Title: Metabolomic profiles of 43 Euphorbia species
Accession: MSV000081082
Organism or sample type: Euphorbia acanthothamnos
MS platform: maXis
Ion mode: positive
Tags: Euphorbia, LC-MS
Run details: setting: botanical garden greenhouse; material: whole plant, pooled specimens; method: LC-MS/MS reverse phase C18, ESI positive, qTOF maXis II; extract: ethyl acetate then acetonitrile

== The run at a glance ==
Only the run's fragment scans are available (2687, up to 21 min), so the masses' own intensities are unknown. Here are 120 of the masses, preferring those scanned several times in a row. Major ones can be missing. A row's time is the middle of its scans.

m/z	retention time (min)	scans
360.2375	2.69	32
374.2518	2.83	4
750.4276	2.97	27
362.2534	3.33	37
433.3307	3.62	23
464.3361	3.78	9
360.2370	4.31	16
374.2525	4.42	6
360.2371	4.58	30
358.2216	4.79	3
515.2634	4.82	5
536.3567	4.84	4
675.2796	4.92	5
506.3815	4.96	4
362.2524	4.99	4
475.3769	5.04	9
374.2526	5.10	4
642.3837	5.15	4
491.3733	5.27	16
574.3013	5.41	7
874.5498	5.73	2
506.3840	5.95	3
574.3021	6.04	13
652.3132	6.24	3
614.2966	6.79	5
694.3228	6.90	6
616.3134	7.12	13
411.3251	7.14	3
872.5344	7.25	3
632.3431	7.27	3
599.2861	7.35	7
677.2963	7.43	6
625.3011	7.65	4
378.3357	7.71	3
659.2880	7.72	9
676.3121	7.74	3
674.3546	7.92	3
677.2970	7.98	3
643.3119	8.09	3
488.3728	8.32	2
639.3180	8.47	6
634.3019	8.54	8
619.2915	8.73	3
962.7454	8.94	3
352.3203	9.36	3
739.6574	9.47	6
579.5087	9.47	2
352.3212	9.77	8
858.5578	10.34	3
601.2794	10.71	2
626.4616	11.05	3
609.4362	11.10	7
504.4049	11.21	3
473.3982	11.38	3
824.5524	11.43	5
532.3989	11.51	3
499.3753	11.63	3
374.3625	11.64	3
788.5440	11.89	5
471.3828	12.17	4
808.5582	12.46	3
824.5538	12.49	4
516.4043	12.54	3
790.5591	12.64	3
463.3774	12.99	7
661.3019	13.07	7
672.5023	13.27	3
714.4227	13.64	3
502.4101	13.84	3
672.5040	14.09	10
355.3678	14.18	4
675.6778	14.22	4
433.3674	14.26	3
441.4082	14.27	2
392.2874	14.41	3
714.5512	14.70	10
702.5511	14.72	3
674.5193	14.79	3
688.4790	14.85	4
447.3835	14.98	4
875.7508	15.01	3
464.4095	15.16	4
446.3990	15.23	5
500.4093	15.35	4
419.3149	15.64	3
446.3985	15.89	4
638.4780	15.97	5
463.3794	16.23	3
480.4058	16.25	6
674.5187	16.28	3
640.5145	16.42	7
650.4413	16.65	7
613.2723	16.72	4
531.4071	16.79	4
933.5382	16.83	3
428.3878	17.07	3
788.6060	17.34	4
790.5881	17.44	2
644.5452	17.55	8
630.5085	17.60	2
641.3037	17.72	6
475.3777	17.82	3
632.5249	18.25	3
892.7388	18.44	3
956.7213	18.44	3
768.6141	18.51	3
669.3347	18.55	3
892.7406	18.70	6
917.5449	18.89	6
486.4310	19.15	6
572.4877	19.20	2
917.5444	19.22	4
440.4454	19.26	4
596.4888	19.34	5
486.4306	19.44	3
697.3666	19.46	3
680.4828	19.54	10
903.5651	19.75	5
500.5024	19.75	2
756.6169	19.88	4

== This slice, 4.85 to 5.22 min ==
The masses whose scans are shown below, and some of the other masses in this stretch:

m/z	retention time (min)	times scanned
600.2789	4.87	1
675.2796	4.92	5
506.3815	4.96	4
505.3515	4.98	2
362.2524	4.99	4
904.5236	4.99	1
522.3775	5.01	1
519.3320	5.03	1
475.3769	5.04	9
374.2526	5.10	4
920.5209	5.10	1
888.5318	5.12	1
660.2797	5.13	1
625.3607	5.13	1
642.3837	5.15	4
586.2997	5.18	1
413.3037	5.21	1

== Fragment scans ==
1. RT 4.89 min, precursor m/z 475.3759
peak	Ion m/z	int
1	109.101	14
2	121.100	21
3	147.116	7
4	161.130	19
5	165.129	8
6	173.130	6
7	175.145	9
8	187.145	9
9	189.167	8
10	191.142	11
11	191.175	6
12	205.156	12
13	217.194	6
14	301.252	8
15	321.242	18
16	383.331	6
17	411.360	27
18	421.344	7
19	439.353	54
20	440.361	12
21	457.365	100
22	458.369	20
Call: Likely formula C30H50O4 ([M+H]+, ion C30H51O4+). (p = 0.91).
Assigned peaks:
  109.101: C8H13+
  147.116: C11H15+
  173.130: C13H17+
  191.142: C13H19O+
  217.194: C16H25+
  411.360: C29H47O+ loss of CH2O2 + H2O
  421.344: C30H45O+ loss of 3 H2O
  439.353: C30H47O2+ loss of 2 H2O
  440.361: C30H48O2+•
  457.365: C30H49O3+ loss of H2O

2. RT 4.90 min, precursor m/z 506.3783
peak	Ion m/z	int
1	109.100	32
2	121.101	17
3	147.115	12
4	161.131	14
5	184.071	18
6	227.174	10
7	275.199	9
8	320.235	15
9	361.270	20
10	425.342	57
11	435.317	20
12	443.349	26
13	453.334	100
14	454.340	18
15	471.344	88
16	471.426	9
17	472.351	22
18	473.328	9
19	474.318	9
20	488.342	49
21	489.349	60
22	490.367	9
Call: Precursor loses NH3 to 489.349. Fragments with one fitting formula: 109.100 C8H13+.

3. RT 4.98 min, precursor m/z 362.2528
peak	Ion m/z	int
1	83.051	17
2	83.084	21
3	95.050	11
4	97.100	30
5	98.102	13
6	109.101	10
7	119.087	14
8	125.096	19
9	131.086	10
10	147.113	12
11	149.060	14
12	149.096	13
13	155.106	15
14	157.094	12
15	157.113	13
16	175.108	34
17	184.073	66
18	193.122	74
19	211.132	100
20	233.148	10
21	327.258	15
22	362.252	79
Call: Fragments with one fitting formula: 155.106 C9H15O2+, 109.101 C8H13+, 97.100 C7H13+.

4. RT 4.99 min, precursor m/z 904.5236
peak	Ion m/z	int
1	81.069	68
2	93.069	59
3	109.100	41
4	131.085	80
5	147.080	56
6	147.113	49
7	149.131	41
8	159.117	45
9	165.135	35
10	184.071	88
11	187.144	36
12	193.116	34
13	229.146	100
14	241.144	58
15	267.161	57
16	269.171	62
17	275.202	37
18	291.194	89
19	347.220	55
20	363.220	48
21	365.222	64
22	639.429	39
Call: Fragments with one fitting formula: 149.131 C11H17+, 131.085 C10H11+, 109.100 C8H13+, 93.069 C7H9+.

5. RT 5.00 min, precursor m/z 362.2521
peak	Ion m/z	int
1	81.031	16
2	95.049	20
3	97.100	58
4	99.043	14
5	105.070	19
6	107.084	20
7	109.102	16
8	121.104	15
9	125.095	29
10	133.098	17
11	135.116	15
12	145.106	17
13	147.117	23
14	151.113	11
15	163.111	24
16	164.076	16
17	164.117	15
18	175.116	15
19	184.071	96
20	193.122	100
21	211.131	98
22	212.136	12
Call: Fragments with one fitting formula: 163.111 C11H15O+, 135.116 C10H15+, 95.049 C6H7O+.

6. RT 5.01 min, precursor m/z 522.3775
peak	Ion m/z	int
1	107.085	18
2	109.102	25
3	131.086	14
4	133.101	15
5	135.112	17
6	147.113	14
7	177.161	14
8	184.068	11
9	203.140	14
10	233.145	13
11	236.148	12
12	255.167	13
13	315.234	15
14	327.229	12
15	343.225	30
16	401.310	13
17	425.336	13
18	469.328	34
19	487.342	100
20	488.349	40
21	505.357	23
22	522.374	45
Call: Tentative composition C30H52NO6+.

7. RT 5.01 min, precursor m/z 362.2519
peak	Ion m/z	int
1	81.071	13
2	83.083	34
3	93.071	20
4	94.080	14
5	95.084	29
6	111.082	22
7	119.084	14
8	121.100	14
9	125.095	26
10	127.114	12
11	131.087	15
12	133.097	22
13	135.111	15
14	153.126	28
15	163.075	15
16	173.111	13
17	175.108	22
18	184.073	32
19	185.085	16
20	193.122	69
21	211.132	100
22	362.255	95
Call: Fragments with one fitting formula: 133.097 C5H13N2O2+, 125.095 C8H13O+.

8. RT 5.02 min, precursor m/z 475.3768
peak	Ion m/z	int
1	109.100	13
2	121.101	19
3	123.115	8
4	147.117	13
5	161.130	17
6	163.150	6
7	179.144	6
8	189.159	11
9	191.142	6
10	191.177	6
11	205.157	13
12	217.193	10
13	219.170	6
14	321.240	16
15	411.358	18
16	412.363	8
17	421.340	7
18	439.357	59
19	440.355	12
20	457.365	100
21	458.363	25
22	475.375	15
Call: Precursor loses H2O to 457.365, CH2O2 + H2O to 411.358. Fragments with one fitting formula: 109.100 C8H13+.

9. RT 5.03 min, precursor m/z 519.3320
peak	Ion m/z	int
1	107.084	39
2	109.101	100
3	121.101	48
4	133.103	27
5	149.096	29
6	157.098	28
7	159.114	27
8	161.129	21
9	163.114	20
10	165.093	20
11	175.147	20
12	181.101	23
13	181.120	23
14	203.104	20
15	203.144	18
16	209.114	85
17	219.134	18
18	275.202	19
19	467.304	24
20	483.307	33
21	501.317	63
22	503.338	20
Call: Tentative composition C30H47O7+.

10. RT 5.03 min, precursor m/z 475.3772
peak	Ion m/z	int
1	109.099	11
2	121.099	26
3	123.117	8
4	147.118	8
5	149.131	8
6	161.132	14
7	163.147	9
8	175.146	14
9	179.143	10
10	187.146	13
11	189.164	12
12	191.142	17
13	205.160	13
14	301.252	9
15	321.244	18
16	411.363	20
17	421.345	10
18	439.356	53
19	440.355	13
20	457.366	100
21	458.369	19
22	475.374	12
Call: Ranked ion formulas (unconfirmed): C30H51O4+ 0.96. If C30H51O4+: fragments: 457.366 C30H49O3+, 439.356 C30H47O2+, 421.345 C30H45O+, 301.252 C21H33O+, 191.142 C13H19O+, 179.143 C12H19O+, 175.146 C13H19+, 163.147 C12H19+, 149.131 C11H17+, 123.117 C9H15+. Precursor loses H2O to 457.366.

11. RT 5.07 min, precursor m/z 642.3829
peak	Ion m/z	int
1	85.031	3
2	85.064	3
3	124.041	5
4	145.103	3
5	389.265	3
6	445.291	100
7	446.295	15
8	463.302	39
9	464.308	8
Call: Likely formula C33H52O11 ([M+NH4]+, ion C33H56NO11+). (p = 0.81).
Assigned peaks:
  445.291: C27H41O5+ loss of C6H15NO6
  463.302: C27H43O6+ loss of C6H13NO5

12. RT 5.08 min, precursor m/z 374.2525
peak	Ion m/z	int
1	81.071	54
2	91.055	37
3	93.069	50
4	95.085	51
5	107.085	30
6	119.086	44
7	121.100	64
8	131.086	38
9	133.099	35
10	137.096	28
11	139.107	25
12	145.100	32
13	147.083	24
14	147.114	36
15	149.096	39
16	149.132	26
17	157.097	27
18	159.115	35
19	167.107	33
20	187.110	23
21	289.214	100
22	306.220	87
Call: Tentative composition C19H36NO6+.

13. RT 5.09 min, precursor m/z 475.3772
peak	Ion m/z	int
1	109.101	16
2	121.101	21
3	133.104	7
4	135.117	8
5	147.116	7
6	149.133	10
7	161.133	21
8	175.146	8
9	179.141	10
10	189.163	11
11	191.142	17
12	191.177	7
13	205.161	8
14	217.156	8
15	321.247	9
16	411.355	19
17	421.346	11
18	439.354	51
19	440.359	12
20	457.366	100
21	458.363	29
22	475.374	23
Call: Ranked ion formulas (unconfirmed): C30H51O4+ 0.96. If C30H51O4+: fragment formulas: 457.366 C30H49O3+, 439.354 C30H47O2+, 191.142 C13H19O+, 189.163 C14H21+, 179.141 C12H19O+, 147.116 C11H15+, 109.101 C8H13+. Precursor loses H2O to 457.366, 2 H2O to 439.354.

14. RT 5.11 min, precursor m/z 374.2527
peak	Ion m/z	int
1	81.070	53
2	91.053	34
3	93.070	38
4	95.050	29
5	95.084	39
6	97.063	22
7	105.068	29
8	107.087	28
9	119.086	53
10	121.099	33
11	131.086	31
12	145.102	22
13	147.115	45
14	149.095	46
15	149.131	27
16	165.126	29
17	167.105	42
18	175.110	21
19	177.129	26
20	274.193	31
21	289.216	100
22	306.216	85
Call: Tentative composition C19H36NO6+. This scan alone may not settle the call.

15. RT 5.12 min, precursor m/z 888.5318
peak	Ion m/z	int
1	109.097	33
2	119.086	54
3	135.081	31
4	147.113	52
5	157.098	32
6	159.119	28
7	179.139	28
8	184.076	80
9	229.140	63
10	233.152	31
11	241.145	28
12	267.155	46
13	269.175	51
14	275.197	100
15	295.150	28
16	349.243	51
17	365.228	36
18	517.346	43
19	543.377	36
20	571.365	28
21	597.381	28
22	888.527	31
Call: Unassigned.

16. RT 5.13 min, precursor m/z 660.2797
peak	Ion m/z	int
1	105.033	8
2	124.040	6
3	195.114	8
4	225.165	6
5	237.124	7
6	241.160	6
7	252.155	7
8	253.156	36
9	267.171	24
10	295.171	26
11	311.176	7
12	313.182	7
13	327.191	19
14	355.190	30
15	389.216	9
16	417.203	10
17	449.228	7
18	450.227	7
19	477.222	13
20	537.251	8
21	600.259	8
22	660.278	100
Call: Likely formula C37H41NO10 ([M+H]+, ion C37H42NO10+).

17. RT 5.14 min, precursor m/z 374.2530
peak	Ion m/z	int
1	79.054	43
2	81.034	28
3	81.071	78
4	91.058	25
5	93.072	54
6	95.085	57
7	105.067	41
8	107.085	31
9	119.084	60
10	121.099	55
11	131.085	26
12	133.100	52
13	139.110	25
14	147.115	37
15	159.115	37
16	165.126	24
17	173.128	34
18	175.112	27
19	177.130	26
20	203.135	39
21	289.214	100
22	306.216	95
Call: Tentative composition C19H36NO6+. This scan alone may not settle the call.

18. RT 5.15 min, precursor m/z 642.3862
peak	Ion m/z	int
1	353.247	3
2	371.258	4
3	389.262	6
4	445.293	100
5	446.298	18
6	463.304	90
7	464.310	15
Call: Likely formula C33H52O11 ([M+NH4]+, ion C33H56NO11+). (p = 0.84). Class: Steroids and steroid derivatives.
Assigned peaks:
  445.293: C27H41O5+ loss of C6H15NO6
  463.304: C27H43O6+ loss of C6H13NO5

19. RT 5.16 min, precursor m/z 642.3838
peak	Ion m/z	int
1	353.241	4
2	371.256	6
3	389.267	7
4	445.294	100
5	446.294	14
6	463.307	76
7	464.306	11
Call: Tentative composition C33H56NO11+. (p = 0.85). Class: Steroids and steroid derivatives.
Assigned peaks:
  371.256: C24H35O3+
  389.267: C24H37O4+
  445.294: C27H41O5+ loss of C6H15NO6
  463.307: C30H41NO3+•

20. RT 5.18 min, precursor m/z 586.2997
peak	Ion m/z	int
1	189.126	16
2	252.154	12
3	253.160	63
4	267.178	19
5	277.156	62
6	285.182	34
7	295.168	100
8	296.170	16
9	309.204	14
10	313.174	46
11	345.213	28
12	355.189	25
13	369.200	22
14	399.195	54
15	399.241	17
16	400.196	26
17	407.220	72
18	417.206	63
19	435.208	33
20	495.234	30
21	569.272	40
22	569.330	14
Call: Tentative composition C32H44NO9+. (p = 0.81).
Assigned peaks:
  189.126: C13H17O+
  267.178: C12H27O6+
  277.156: C20H21O+
  285.182: C19H25O2+
  295.168: C20H23O2+
  309.204: C18H29O4+
  355.189: C22H27O4+
  407.220: C26H31O4+ loss of C6H13NO5
  495.234: C29H35O7+ loss of C3H9NO2
  569.272: C32H41O9+ loss of NH3

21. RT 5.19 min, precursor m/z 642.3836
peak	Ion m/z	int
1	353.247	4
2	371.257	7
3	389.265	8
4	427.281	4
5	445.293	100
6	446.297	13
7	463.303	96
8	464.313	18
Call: Likely formula C33H52O11 ([M+NH4]+, ion C33H56NO11+). (p = 0.85). Class: Steroids and steroid derivatives.
Assigned peaks:
  353.247: C24H33O2+
  371.257: C24H35O3+
  389.265: C24H37O4+
  445.293: C27H41O5+ loss of C6H15NO6
  463.303: C27H43O6+ loss of C6H13NO5
  464.313: C30H42NO3+

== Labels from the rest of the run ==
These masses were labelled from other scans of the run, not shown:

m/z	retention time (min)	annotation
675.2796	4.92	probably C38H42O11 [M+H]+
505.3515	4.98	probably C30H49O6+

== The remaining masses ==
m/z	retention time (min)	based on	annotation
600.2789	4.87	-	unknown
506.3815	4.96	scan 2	unknown
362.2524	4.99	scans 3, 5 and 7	unknown
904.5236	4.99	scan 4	unknown
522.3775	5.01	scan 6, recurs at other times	tentatively C30H52NO6+ (perhaps background, or a peak's tail)
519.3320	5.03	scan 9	tentatively C30H47O7+
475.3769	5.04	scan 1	probably C30H50O4 [M+H]+
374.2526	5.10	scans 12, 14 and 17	tentatively C19H36NO6+
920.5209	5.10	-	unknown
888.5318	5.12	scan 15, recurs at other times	unknown (perhaps background, or a peak's tail)
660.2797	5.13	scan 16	probably C37H41NO10 [M+H]+
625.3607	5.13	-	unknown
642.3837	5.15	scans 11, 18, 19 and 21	probably C33H52O11 [M+NH4]+
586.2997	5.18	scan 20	tentatively C32H44NO9+
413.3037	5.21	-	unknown